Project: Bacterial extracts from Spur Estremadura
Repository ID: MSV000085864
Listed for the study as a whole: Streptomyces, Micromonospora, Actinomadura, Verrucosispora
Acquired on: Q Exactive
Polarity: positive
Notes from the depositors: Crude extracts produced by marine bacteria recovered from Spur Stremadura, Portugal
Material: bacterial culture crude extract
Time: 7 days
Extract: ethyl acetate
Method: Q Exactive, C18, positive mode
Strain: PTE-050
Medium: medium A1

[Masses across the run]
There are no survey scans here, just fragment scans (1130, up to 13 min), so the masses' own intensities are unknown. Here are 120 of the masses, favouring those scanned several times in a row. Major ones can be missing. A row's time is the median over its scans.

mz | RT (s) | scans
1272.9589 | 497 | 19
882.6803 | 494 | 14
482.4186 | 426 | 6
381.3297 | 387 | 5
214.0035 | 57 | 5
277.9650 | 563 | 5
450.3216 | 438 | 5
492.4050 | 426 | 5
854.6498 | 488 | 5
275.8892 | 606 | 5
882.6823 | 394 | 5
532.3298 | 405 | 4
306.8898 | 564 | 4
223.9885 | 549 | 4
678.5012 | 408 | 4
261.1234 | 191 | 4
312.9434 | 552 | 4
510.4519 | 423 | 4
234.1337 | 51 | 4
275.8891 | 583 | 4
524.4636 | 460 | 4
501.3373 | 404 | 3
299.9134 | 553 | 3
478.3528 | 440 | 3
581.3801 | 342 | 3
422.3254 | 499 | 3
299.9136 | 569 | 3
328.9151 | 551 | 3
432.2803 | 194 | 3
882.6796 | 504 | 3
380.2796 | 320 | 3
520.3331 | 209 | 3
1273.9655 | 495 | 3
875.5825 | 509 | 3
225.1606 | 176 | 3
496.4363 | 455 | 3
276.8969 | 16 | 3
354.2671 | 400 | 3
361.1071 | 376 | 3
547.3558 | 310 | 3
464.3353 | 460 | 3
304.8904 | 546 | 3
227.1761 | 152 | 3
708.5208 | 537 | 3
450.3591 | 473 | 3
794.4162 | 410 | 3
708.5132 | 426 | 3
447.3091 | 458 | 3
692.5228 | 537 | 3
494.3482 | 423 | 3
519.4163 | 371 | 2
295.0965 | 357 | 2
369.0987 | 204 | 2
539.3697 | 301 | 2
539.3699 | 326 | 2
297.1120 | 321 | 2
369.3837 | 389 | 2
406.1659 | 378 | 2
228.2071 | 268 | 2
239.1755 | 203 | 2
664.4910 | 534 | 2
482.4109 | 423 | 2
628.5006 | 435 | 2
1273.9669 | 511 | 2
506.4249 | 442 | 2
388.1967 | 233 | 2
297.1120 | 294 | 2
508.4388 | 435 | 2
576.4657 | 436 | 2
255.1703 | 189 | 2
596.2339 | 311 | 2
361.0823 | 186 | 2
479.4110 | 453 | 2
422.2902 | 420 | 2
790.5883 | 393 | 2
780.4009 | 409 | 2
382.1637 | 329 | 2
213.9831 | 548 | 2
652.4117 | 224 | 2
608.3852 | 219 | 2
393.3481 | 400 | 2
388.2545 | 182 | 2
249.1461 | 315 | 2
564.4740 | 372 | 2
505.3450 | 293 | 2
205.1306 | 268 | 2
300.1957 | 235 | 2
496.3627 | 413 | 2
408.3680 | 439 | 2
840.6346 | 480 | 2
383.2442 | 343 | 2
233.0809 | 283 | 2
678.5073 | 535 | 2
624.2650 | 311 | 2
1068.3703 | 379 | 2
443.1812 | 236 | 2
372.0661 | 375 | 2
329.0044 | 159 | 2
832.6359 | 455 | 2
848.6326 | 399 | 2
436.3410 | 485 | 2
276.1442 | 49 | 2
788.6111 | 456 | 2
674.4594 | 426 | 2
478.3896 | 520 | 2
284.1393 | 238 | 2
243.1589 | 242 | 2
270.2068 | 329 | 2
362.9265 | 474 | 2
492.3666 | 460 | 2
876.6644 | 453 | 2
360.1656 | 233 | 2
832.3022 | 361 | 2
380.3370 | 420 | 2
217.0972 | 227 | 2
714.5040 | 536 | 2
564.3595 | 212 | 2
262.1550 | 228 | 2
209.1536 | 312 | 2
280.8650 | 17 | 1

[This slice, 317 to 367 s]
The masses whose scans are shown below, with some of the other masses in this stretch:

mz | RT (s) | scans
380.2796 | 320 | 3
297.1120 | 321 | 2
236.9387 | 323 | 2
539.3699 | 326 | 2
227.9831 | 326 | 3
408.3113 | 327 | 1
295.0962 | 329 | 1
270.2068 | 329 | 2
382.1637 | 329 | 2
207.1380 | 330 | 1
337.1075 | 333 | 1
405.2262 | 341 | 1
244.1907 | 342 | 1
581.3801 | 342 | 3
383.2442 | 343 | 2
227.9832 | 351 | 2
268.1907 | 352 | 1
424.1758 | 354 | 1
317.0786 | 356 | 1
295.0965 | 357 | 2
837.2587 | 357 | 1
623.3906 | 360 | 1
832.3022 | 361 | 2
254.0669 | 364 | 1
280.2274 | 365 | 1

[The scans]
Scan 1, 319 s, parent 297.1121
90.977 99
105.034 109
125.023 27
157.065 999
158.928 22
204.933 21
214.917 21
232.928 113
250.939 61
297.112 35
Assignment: Likely formula C18H16O4 ([M+H]+, ion C18H17O4+).
Assigned peaks: 105.034 = C7H5O+; 157.065 = C11H9O+; 297.112 = C18H17O4+ precursor

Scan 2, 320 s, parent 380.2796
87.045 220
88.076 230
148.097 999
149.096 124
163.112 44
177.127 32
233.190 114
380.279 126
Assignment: The ion is C22H38NO4+.
Assigned peaks: 87.045 = C4H7O2+; 88.076 = C4H10NO+; 148.097 = C6H14NO3+; 149.096 = C10H13O+; 163.112 = C11H15O+; 233.190 = C16H25O+; 380.279 = C22H38NO4+ precursor

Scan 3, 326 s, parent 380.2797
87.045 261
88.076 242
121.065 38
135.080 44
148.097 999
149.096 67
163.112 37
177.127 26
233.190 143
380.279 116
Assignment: Best ion formula, uncertain: C22H38NO4+.
Assigned peaks: 87.045 = C4H7O2+; 88.076 = C4H10NO+; 135.080 = C9H11O+; 148.097 = C6H14NO3+; 149.096 = C10H13O+; 233.190 = C16H25O+; 380.279 = C22H38NO4+ precursor

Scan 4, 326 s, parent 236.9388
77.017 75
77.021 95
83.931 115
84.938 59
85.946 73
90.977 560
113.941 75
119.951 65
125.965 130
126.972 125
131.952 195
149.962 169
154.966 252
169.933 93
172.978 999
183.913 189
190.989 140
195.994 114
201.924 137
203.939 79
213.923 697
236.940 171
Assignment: Reads as inorganic or metal-containing ion.

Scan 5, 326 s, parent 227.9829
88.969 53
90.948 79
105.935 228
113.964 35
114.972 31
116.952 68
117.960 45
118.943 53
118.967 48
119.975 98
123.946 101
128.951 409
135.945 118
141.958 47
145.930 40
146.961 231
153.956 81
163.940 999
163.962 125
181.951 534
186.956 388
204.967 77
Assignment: Reads as inorganic or metal-containing ion.

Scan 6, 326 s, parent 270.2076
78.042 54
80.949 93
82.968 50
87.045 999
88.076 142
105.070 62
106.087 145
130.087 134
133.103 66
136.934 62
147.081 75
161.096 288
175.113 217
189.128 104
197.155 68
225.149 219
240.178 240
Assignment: Best ion formula, uncertain: C15H28NO3+. A better scan would help confirm this.
Assigned peaks: 87.045 = C4H7O2+; 88.076 = C4H10NO+; 105.070 = C8H9+; 106.087 = C4H12NO2+; 130.087 = C6H12NO2+; 147.081 = C10H11O+; 175.113 = C12H15O+; 189.128 = C13H17O+; 225.149 = C13H21O3+
Structure candidates for C15H27NO3 [M+H]+, most likely first: 0.11 CC(=O)NCCCCC=CCCCCCCC(=O)O (in silico); 0.89 none of these

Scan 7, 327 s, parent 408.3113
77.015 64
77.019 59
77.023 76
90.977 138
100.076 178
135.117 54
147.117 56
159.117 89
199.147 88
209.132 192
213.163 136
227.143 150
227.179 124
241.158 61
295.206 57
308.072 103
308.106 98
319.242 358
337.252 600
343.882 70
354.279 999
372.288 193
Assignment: Likely formula C24H41NO4 ([M+H]+, ion C24H42NO4+).
Assigned peaks: 77.023 = C2H5O3+; 100.076 = C5H10NO+; 135.117 = C10H15+; 147.117 = C11H15+; 159.117 = C12H15+; 209.132 = C16H17+; 213.163 = C16H21+; 295.206 = C21H27O+; 319.242 = C24H31+; 337.252 = C24H33O+; 354.279 = C24H36NO+
Structure candidates for C24H41NO4 [M+H]+, most likely first: 0.45 CC(CCC(N)=O)C1CCC2C3C(O)CC4CC(O)CCC4(C)C3CC(O)C12C; 0.05 CC(CCC(=O)O)C1CCC2C3C(O)CC4CC(N)CCC4(C)C3CC(O)C12C; 0.50 none of these

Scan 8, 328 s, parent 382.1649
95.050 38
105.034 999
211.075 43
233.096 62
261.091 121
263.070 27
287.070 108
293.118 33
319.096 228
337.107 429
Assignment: Ion C22H24NO5+; neutral C22H23NO5, RDBE 12; structure open.
Assigned peaks: 105.034 = C7H5O+; 211.075 = C14H11O2+; 233.096 = C17H13O+; 261.091 = C18H13O2+; 287.070 = C19H11O3+; 319.096 = C20H15O4+; 337.107 = C20H17O5+

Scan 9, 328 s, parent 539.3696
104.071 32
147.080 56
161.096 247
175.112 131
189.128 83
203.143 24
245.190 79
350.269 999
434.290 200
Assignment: Formula candidates: C29H51N2O7+ 0.66. Assuming C29H51N2O7+: peaks explained: 434.290 C25H40NO5+, 350.269 C21H36NO3+, 245.190 C17H25O+, 189.128 C13H17O+, 175.112 C12H15O+, 161.096 C11H13O+, 147.080 C10H11O+.

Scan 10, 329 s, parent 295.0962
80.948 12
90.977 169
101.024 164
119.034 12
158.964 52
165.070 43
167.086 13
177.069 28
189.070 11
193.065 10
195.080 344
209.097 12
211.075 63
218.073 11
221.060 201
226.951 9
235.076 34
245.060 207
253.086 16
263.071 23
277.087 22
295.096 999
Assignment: Likely formula C18H14O4 ([M+H]+, ion C18H15O4+).
Assigned peaks: 101.024 = C4H5O3+; 165.070 = C13H9+; 177.069 = C14H9+; 195.080 = C14H11O+; 211.075 = C14H11O2+; 221.060 = C15H9O2+; 235.076 = C16H11O2+; 245.060 = C17H9O2+; 253.086 = C16H13O3+; 263.071 = C17H11O3+; 277.087 = C18H13O3+; 295.096 = C18H15O4+ precursor

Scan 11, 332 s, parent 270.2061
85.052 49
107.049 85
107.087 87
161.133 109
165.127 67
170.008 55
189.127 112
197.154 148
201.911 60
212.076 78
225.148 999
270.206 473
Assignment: The ion is C15H28NO3+.
Assigned peaks: 107.049 = C7H7O+; 107.087 = C8H11+; 161.133 = C12H17+; 189.127 = C13H17O+; 197.154 = C12H21O2+; 225.148 = C13H21O3+; 270.206 = C15H28NO3+ precursor

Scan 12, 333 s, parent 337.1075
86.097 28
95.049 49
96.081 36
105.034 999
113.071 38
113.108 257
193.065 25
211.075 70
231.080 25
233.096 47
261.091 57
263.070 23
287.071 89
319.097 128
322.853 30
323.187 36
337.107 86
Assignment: Best ion formula, uncertain: C20H17O5+.
Assigned peaks: 95.049 = C6H7O+; 105.034 = C7H5O+; 211.075 = C14H11O2+; 233.096 = C17H13O+; 261.091 = C18H13O2+; 287.071 = C19H11O3+; 319.097 = C20H15O4+; 337.107 = C20H17O5+ precursor
Structure candidates for C20H16O5 [M+H]+, most likely first: 0.11 O=C1C=CC2OC(c3ccccc3)C(OC(=O)c3ccccc3)C2O1; 0.89 none of these

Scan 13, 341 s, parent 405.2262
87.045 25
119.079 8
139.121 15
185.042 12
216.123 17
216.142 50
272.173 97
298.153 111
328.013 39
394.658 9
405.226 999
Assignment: Likely formula C22H30N4O2 ([M+Na]+, ion C22H30N4NaO2+).
Assigned peaks: 87.045 = C4H7O2+; 139.121 = C6H16N2Na+; 216.123 = C11H17N2NaO+•; 272.173 = C14H23N3NaO+; 298.153 = C15H21N3NaO2+; 405.226 = C22H30N4NaO2+ precursor
Structure candidates for C22H30N4O2 [M+Na]+, most likely first: 0.13 1-benzyl-3-[6-(benzylcarbamoylamino)hexyl]urea, O=C(NCCCCCCNC(=O)NCc1ccccc1)NCc1ccccc1; 0.11 Cc1ccc(NC(=O)NCCCCCCNC(=O)Nc2ccc(C)cc2)cc1; 0.76 none of these

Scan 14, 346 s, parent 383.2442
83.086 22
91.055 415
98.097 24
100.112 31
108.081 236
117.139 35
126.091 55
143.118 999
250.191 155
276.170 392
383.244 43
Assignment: Appears at about the same time as scan 13, and together they fit one molecule, C22H30N4O2, as [M+Na]+ there and [M+H]+ here. Likely 1-benzyl-3-[6-(benzylcarbamoylamino)hexyl]urea, O=C(NCCCCCCNC(=O)NCc1ccccc1)NCc1ccccc1 (C22H30N4O2, [M+H]+). Likely class: Benzene and substituted derivatives.
Assigned peaks: 91.055 = C7H7+ benzyl/tropylium; 108.081 = C7H10N+; 126.091 = C7H12NO+; 143.118 = C7H15N2O+; 250.191 = C14H24N3O+; 276.170 = C15H22N3O2+; 383.244 = C22H31N4O2+ precursor
Structure candidates for C22H30N4O2 [M+H]+, most likely first: 0.74 1-benzyl-3-[6-(benzylcarbamoylamino)hexyl]urea, O=C(NCCCCCCNC(=O)NCc1ccccc1)NCc1ccccc1; 0.26 none of these

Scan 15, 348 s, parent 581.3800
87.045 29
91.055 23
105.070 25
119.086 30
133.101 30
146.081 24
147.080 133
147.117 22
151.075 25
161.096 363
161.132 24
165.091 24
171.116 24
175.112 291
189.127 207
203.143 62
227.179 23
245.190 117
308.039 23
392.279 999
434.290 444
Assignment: Formula candidates: C31H53N2O8+ 0.60. Assuming C31H53N2O8+: fragment formulas: 434.290 C25H40NO5+, 392.279 C23H38NO4+, 245.190 C17H25O+, 203.143 C14H19O+, 189.127 C13H17O+, 175.112 C12H15O+, 161.096 C11H13O+, 147.080 C10H11O+.

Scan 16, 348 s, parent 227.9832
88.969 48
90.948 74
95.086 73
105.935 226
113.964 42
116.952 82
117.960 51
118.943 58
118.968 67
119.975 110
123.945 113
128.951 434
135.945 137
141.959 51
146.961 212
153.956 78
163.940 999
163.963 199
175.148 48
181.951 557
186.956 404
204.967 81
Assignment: Reads as inorganic or metal-containing ion.

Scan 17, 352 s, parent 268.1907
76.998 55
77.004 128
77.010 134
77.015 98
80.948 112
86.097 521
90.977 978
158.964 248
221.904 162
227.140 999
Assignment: Best ion formula, uncertain: C15H26NO3+. Much of the strong signal is not assigned to this ion.

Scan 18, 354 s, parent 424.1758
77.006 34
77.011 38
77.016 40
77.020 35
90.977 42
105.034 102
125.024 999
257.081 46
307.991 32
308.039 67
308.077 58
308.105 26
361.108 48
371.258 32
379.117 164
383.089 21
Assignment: Losses from the precursor: C2H7N to 379.117. Formula candidates: C24H26NO6+ 0.85. The first would be C24H25NO6 as [M+H]+. Assuming C24H26NO6+: fragment formulas: 379.117 C22H19O6+, 361.108 C22H17O5+, 257.081 C15H13O4+, 125.024 C6H5O3+, 105.034 C7H5O+.

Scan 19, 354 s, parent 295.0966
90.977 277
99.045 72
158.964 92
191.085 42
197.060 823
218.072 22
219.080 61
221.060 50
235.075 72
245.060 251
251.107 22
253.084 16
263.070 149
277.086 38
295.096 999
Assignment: The ion is C18H15O4+.
Assigned peaks: 99.045 = C5H7O2+; 191.085 = C15H11+; 197.060 = C13H9O2+; 219.080 = C16H11O+; 221.060 = C15H9O2+; 235.075 = C16H11O2+; 245.060 = C17H9O2+; 263.070 = C17H11O3+; 277.086 = C18H13O3+; 295.096 = C18H15O4+ precursor

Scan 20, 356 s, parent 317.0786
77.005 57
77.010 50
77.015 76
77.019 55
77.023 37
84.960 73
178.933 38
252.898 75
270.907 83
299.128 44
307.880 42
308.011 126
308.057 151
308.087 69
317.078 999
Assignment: The ion is C18H14NaO4+. Another ion of the same compound would help confirm this.

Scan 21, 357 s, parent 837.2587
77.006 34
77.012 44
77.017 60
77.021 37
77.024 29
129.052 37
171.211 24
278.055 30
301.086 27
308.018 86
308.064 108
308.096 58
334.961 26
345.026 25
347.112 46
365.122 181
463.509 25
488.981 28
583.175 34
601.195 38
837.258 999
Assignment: Likely formula C40H46O18 ([M+Na]+, ion C40H46NaO18+). Another ion of the same compound would help confirm this.
Assigned peaks: 77.024 = C2H5O3+; 129.052 = C4H10NaO3+; 171.211 = C12H27+; 278.055 = C15H11NaO4+•; 301.086 = C20H13O3+; 308.018 = C13H8O9+•; 365.122 = C16H22NaO8+; 488.981 = C16H9O18+; 837.258 = C40H46NaO18+ precursor

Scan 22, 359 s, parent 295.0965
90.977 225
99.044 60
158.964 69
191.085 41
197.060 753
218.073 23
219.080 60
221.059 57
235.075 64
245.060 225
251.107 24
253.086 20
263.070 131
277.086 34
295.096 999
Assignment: The ion is C18H15O4+.
Assigned peaks: 99.044 = C5H7O2+; 191.085 = C15H11+; 197.060 = C13H9O2+; 219.080 = C16H11O+; 221.059 = C15H9O2+; 235.075 = C16H11O2+; 245.060 = C17H9O2+; 263.070 = C17H11O3+; 277.086 = C18H13O3+; 295.096 = C18H15O4+ precursor

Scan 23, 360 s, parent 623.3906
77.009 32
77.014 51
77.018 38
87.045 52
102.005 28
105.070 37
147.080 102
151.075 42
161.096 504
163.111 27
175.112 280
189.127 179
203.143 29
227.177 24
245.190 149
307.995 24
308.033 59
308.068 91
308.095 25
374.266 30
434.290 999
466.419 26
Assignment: Low-mass fragments fit 87.045 C4H7O2+. Formula candidates: C33H55N2O9+ 0.36.

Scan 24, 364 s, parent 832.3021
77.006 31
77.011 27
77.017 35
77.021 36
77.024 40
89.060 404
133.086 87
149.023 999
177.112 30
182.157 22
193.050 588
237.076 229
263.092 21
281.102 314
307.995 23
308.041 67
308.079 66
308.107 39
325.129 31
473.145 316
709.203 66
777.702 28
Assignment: Appears at about the same time as scan 21, and together they fit one molecule, C40H46O18, as [M+Na]+ there and [M+NH4]+ here. The ion is then C40H50NO18+.
Assigned peaks: 89.060 = C4H9O2+; 133.086 = C6H13O3+; 149.023 = C8H5O3+; 193.050 = C10H9O4+; 237.076 = C12H13O5+; 281.102 = C14H17O6+; 308.041 = C13H10NO8+; 473.145 = C24H25O10+
Structure candidates for C40H46O18 [M+NH4]+, most likely first: 0.10 O=C(OCCOCCO)c1ccc(C(=O)OCCOCCOC(=O)c2ccc(C(=O)OCCOCCOC(=O)c3ccc(C(=O)OCCOCCO)cc3)cc2)cc1; 0.06 O=C(OCCOCCO)c1ccccc1C(=O)OCCOCCOC(=O)c1ccccc1C(=O)OCCOCCOC(=O)c1ccccc1C(=O)OCCOCCO (in silico); 0.03 O=C(OCCOCCOCCO)c1ccccc1C(=O)OCCOC(=O)c1ccccc1C(=O)OCCOC(=O)c1ccccc1C(=O)OCCOCCOCCO (in silico); 0.81 none of these

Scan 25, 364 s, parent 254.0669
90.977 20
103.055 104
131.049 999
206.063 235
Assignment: Losses from the precursor: CH4S to 206.063. Formula candidates: C12H16NOS2+ 0.85. The first would be C12H15NOS2 as [M+H]+. Assuming C12H16NOS2+: fragments: 206.063 C11H12NOS+, 131.049 C9H7O+, 103.055 C8H7+.

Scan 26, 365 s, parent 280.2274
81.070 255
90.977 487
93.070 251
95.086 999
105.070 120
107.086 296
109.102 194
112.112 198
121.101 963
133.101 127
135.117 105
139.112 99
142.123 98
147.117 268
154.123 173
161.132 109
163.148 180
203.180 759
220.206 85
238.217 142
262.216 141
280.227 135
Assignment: The ion is C17H30NO2+.
Assigned peaks: 81.070 = C6H9+; 93.070 = C7H9+; 95.086 = C7H11+; 105.070 = C8H9+; 107.086 = C8H11+; 109.102 = C8H13+; 112.112 = C7H14N+; 121.101 = C9H13+; 133.101 = C10H13+; 135.117 = C10H15+; 139.112 = C9H15O+; 142.123 = C8H16NO+; 147.117 = C11H15+; 154.123 = C9H16NO+; 161.132 = C12H17+; 163.148 = C12H19+; 203.180 = C15H23+; 220.206 = C15H26N+; 238.217 = C15H28NO+; 262.216 = C17H28NO+; 280.227 = C17H30NO2+ precursor

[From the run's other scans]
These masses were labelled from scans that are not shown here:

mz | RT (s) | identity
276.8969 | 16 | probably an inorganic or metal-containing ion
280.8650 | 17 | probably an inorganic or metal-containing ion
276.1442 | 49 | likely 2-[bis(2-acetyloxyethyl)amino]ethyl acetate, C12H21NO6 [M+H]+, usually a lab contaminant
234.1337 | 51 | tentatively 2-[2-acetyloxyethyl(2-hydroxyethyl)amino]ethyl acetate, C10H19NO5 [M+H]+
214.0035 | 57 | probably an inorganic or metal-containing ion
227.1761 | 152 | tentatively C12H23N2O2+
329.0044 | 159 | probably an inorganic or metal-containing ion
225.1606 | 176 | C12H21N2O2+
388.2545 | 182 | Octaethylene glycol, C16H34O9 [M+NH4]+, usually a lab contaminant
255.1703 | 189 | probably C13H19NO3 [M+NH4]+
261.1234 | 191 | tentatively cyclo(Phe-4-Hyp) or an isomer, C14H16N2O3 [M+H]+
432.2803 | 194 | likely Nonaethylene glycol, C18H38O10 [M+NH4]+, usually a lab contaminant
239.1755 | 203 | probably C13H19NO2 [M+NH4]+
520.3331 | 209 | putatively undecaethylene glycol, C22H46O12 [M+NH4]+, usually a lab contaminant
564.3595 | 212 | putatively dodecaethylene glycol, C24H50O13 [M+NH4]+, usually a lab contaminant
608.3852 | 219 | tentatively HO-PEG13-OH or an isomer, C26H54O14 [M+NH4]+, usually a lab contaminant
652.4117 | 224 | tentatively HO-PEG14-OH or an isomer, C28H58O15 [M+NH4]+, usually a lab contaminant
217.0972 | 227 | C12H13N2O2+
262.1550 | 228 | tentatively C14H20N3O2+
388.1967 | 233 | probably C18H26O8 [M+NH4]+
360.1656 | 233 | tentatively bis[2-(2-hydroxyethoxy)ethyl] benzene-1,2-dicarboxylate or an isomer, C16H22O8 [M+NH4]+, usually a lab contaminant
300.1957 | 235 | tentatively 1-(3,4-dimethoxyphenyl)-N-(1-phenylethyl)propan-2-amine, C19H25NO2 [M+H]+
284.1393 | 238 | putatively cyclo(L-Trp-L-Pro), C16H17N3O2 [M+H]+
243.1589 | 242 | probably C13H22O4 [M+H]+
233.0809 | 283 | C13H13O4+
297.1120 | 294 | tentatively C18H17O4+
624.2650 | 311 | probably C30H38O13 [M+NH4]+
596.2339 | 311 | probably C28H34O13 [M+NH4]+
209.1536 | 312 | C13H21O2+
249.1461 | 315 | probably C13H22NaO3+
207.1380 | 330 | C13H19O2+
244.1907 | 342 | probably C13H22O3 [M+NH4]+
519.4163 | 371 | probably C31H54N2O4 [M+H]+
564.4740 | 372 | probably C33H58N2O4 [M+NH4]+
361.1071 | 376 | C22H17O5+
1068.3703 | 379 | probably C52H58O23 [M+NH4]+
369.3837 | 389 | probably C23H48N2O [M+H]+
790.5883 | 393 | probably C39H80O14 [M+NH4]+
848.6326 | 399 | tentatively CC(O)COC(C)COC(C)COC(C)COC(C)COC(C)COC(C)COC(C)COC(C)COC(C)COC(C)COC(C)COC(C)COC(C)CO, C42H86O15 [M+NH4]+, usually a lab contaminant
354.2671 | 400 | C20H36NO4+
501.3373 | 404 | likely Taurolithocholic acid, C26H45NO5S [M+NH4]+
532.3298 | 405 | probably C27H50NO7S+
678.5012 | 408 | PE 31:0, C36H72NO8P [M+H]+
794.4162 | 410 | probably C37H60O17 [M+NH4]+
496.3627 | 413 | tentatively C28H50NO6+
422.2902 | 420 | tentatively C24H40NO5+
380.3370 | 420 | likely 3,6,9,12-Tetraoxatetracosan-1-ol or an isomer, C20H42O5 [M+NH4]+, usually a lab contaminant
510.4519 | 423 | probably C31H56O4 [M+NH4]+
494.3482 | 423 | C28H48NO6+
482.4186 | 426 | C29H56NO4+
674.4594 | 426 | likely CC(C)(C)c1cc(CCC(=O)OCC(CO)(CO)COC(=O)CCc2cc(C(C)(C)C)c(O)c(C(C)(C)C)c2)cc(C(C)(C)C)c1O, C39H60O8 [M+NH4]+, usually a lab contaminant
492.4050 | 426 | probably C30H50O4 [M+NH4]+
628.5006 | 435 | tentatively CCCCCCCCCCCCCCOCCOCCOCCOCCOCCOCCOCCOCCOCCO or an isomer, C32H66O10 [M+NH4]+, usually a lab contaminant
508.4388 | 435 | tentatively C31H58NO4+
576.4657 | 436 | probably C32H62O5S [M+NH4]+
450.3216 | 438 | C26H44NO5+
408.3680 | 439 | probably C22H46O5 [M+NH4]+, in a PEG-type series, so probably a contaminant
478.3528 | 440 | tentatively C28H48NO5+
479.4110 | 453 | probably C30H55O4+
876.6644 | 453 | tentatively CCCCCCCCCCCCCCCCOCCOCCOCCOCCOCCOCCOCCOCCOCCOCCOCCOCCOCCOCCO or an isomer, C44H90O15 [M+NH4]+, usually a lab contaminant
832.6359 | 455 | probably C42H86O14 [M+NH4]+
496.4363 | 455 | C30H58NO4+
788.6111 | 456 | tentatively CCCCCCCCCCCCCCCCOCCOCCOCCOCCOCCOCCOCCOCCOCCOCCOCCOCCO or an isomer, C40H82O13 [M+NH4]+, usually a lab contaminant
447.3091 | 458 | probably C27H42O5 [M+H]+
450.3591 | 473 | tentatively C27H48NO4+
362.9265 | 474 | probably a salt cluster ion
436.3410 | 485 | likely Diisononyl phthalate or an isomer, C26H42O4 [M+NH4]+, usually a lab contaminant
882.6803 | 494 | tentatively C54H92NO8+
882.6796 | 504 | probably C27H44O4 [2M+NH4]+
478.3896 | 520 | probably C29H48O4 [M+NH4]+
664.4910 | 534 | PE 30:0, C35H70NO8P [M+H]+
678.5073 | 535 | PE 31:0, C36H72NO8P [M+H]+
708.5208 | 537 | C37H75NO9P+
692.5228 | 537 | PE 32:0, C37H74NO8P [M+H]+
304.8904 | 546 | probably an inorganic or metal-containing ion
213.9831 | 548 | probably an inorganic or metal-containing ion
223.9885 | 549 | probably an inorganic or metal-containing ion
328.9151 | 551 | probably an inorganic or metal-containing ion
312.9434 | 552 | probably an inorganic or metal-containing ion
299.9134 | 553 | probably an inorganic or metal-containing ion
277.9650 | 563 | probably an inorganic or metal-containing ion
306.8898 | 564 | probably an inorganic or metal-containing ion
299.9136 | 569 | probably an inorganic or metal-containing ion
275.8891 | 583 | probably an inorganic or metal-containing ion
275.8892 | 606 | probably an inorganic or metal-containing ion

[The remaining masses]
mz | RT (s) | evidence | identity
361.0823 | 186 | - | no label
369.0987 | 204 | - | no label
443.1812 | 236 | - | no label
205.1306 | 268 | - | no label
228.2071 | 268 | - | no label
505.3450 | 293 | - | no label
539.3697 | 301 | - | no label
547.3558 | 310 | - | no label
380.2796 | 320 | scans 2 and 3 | C22H38NO4+
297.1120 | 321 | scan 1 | probably C18H16O4 [M+H]+
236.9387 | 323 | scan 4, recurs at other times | probably an inorganic or metal-containing ion (perhaps background, or a peak's tail)
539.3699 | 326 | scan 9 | no label
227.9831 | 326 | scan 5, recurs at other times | probably an inorganic or metal-containing ion (perhaps background, or a peak's tail)
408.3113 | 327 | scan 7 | probably C24H41NO4 [M+H]+
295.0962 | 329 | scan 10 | probably C18H14O4 [M+H]+
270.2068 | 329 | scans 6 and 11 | tentatively C15H28NO3+
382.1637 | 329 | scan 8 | C22H24NO5+
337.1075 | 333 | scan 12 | tentatively C20H17O5+
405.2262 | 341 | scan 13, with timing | probably [M+Na]+ of the molecule that gives 383.2442 (C22H30N4O2), usually a lab contaminant
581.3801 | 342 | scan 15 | no label
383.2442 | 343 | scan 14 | likely 1-benzyl-3-[6-(benzylcarbamoylamino)hexyl]urea, C22H30N4O2 [M+H]+, usually a lab contaminant
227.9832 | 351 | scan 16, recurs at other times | probably an inorganic or metal-containing ion (perhaps background, or a peak's tail)
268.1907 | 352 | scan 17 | tentatively C15H26NO3+ (the spectrum may be mixed)
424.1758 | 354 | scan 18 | no label
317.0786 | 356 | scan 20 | probably C18H14NaO4+
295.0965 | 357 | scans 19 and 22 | C18H15O4+
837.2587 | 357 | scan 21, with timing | probably [M+Na]+ of the molecule that gives 832.3022 (C40H46O18)
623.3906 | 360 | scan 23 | no label
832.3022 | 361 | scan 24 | probably C40H46O18 [M+NH4]+
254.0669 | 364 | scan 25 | no label
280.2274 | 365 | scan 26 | C17H30NO2+
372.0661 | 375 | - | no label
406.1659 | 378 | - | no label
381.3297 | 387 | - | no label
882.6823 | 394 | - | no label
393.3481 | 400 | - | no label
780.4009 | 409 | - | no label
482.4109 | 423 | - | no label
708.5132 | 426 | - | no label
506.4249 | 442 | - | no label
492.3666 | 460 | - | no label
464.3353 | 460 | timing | probably [M+NH4]+ of the molecule that gives 447.3091 (C27H42O5)
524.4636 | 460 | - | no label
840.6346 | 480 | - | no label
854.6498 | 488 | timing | probably [2M+NH4]+ of the molecule that gives 436.3410 (likely Diisononyl phthalate or an isomer), usually a lab contaminant
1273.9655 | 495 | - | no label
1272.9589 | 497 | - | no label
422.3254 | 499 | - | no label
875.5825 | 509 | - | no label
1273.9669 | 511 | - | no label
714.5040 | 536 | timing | probably [M+Na]+ of the molecule that gives 692.5228 (PE 32:0)

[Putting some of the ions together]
- At 343 s, 2 masses probably come from one molecule, likely 1-benzyl-3-[6-(benzylcarbamoylamino)hexyl]urea (C22H30N4O2), usually a lab contaminant: 383.2442 [M+H]+ and 405.2262 [M+Na]+.
- At 361 s, 2 masses probably come from one molecule, C40H46O18: 832.3022 [M+NH4]+ and 837.2587 [M+Na]+.
- At 458 s, 2 masses probably come from one molecule, C27H42O5: 447.3091 [M+H]+ and 464.3353 [M+NH4]+.
- At 485 s, 2 masses probably come from one molecule, likely Diisononyl phthalate or an isomer (C26H42O4), usually a lab contaminant: 436.3410 [M+NH4]+ and 854.6498 [2M+NH4]+.
- At 537 s, 2 masses probably come from one molecule, PE 32:0 (C37H74NO8P): 692.5228 [M+H]+ and 714.5040 [M+Na]+.